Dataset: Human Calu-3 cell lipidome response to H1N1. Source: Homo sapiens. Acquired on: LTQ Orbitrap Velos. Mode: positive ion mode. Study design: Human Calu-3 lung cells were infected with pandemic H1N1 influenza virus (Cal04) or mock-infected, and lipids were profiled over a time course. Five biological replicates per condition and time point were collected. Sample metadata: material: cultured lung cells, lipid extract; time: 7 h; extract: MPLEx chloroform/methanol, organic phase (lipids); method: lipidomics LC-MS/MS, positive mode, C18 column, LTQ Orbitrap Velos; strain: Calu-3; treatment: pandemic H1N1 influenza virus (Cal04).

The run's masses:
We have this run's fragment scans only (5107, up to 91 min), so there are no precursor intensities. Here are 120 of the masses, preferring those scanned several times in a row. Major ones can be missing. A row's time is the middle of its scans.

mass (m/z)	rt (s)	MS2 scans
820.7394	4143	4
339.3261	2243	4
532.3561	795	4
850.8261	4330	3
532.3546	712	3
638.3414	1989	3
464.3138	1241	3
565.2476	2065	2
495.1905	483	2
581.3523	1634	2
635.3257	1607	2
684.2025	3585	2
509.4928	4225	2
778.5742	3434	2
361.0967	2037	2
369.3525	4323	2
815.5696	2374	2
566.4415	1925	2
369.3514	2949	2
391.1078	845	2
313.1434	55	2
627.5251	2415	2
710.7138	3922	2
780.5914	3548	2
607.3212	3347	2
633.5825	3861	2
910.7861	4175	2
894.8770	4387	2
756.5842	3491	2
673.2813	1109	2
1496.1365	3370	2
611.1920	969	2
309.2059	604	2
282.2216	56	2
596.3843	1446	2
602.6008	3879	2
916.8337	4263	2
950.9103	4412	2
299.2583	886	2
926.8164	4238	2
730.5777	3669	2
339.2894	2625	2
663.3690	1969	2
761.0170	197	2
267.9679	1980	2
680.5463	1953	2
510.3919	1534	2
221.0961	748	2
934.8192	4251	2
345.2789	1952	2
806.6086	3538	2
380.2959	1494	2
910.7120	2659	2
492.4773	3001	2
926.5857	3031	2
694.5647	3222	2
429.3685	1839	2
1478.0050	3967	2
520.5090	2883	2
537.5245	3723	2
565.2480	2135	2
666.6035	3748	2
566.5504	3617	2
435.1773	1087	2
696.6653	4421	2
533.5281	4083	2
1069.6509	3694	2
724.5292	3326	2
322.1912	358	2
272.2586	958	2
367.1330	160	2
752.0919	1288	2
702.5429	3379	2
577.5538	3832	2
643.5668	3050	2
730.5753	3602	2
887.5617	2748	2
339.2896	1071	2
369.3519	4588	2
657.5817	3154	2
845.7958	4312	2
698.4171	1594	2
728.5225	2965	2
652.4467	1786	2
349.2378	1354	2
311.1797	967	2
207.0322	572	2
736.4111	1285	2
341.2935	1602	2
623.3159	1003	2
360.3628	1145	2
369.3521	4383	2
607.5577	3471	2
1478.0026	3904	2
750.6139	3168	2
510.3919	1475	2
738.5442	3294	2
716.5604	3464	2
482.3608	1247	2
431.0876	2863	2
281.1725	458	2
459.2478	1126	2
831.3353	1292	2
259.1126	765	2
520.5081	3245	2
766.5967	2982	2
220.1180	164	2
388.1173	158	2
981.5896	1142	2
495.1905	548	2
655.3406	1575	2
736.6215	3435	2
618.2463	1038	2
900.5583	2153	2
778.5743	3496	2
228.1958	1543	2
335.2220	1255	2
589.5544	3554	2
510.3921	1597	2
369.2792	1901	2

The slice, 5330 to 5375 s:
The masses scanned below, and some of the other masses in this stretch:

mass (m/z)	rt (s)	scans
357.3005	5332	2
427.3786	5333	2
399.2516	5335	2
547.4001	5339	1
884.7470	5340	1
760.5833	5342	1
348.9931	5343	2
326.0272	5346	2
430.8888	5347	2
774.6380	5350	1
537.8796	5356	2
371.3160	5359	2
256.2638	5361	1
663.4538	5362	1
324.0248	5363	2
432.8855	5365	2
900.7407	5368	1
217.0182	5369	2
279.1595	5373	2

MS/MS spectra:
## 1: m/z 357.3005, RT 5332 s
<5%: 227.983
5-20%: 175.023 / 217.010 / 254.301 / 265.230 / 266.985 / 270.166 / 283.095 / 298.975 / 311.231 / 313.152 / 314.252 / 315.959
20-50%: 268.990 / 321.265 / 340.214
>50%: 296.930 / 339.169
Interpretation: Ion formula probably C21H41O4+. This scan alone may not settle the call.

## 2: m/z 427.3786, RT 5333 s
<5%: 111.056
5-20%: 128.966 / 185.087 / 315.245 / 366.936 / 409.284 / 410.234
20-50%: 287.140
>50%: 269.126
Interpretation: Composition C26H51O4+; not identified further. This scan alone may not settle the call. Much of the strong signal is not assigned to this ion.

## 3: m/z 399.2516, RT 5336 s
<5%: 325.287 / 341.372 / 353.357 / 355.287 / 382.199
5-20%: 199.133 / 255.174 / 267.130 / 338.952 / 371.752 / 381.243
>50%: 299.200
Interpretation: Composition C18H40O7P+; not identified further. This scan alone may not settle the call.

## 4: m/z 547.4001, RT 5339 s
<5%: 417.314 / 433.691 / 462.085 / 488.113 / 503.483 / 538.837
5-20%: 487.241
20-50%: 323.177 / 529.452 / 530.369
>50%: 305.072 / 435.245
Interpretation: Composition C33H55O6+; not identified further. This scan alone may not settle the call. Much of the strong signal is not assigned to this ion.

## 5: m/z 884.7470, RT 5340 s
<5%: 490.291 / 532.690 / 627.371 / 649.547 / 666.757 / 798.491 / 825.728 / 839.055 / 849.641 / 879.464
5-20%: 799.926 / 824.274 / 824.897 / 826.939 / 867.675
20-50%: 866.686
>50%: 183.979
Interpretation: A weak lead: PC O-44:2, C52H102NO7P, [M+H]+. This scan alone may not settle the call.

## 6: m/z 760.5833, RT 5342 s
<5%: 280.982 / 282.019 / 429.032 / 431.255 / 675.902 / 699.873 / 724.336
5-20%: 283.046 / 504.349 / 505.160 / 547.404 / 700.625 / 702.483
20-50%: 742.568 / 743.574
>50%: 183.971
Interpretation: Ion formula probably C42H83NO8P+. This scan alone may not settle the call. Much of the strong signal is not assigned to this ion.

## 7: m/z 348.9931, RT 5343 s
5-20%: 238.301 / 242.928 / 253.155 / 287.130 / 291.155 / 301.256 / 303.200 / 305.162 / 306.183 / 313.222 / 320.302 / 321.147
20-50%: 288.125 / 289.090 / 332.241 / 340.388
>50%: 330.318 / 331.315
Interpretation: Reads as inorganic or metal-containing ion. This scan alone may not settle the call.

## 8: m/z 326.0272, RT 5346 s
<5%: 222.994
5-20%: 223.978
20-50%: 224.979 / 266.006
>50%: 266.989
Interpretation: Reads as inorganic or metal-containing ion. This scan alone may not settle the call.

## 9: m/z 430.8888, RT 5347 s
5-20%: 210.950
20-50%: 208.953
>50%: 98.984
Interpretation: Reads as inorganic or metal-containing ion.

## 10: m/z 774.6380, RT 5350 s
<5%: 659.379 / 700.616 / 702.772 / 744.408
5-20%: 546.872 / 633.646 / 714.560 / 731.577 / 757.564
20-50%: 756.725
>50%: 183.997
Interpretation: Ion formula probably C44H89NO7P+.

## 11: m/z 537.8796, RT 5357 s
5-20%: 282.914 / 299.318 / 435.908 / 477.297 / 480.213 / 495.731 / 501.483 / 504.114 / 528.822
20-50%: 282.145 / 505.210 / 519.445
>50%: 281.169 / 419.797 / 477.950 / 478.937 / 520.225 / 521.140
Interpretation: Reads as inorganic or metal-containing ion. This scan alone may not settle the call.

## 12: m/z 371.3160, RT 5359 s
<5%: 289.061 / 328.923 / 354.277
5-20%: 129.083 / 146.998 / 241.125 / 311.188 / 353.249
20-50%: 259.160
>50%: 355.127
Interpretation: Composition C22H43O4+; not identified further. This scan alone may not settle the call. Much of the strong signal is not assigned to this ion.

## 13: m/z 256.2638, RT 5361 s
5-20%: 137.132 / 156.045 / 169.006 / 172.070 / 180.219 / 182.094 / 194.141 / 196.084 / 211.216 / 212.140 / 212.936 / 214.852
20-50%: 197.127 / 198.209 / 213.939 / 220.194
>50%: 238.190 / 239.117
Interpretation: Ion formula probably C16H34NO+. Much of the strong signal is not assigned to this ion.

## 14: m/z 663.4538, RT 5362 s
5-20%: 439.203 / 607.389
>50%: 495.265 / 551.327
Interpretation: Losses from the precursor: C4H8 to 607.389. Fragment formulas: 607.389 C38H56O4P+, 551.327 C34H48O4P+, 495.265 C30H40O4P+, 439.203 C26H32O4P+. [M+H]+ of C42H63O4P, probably Tris(2,4-di-tert-butylphenyl)phosphate, CC(C)(C)c1ccc(OP(=O)(Oc2ccc(C(C)(C)C)cc2C(C)(C)C)Oc2ccc(C(C)(C)C)cc2C(C)(C)C)c(C(C)(C)C)c1. Class: Organic phosphoric acids and derivatives.
Candidates for C42H63O4P [M+H]+, with the chance of each: Tris(2,4-di-tert-butylphenyl)phosphate, CC(C)(C)c1ccc(OP(=O)(Oc2ccc(C(C)(C)C)cc2C(C)(C)C)Oc2ccc(C(C)(C)C)cc2C(C)(C)C)c(C(C)(C)C)c1 80%; tris(3,5-ditert-butylphenyl) phosphate, CC(C)(C)c1cc(OP(=O)(Oc2cc(C(C)(C)C)cc(C(C)(C)C)c2)Oc2cc(C(C)(C)C)cc(C(C)(C)C)c2)cc(C(C)(C)C)c1 4%; other 16%

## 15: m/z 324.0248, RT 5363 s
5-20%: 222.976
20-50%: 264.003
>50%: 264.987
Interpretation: Losses from the precursor: C2H4O2 to 264.003. Formula candidates: C8H16KNO8P+, score 0.12.

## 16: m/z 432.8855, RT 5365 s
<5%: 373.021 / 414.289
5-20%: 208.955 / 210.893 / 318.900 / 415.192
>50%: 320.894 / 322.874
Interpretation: Reads as inorganic or metal-containing ion. This scan alone may not settle the call.

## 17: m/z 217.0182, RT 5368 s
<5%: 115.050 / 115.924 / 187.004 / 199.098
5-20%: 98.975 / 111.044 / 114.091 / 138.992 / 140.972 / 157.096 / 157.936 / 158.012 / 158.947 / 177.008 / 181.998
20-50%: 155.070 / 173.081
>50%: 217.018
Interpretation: By mass alone: 111.044 C6H7O2+.

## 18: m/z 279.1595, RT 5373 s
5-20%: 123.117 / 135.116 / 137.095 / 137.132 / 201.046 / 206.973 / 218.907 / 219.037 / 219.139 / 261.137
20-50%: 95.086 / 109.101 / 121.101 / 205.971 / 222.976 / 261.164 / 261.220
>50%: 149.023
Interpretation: Losses from the precursor: C2H4O2 to 219.139. Assigned product ions: 149.023 C8H5O3+, 95.086 C7H11+. Likely formula C16H22O4 ([M+H]+, ion C16H23O4+). Class: Benzene and substituted derivatives.

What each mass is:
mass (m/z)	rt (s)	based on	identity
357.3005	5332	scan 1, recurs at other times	tentatively C21H41O4+ (perhaps background, or a peak's tail)
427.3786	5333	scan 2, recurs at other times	probably C26H51O4+ (the spectrum may be mixed) (perhaps background, or a peak's tail)
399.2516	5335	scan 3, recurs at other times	probably C18H40O7P+ (perhaps background, or a peak's tail)
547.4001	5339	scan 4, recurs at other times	probably C33H55O6+ (the spectrum may be mixed) (perhaps background, or a peak's tail)
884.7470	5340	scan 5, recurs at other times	tentatively PC O-44:2, C52H102NO7P [M+H]+ (perhaps background, or a peak's tail)
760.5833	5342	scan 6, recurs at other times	tentatively C42H83NO8P+ (the spectrum may be mixed) (perhaps background, or a peak's tail)
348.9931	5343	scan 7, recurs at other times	probably an inorganic or metal-containing ion (perhaps background, or a peak's tail)
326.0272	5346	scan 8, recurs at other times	probably an inorganic or metal-containing ion (perhaps background, or a peak's tail)
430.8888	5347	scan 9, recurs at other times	probably an inorganic or metal-containing ion (perhaps background, or a peak's tail)
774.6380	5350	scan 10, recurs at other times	tentatively C44H89NO7P+ (perhaps background, or a peak's tail)
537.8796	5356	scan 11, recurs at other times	probably an inorganic or metal-containing ion (perhaps background, or a peak's tail)
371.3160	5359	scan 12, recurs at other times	probably C22H43O4+ (the spectrum may be mixed) (perhaps background, or a peak's tail)
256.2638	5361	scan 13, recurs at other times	tentatively C16H34NO+ (the spectrum may be mixed) (perhaps background, or a peak's tail)
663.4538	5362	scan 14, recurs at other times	likely Tris(2,4-di-tert-butylphenyl)phosphate, C42H63O4P [M+H]+, usually a lab contaminant (perhaps background, or a peak's tail)
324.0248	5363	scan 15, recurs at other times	unknown (perhaps background, or a peak's tail)
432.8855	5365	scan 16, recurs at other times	probably an inorganic or metal-containing ion (perhaps background, or a peak's tail)
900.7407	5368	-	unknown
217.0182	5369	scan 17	unknown
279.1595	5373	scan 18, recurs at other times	probably C16H22O4 [M+H]+ (perhaps background, or a peak's tail)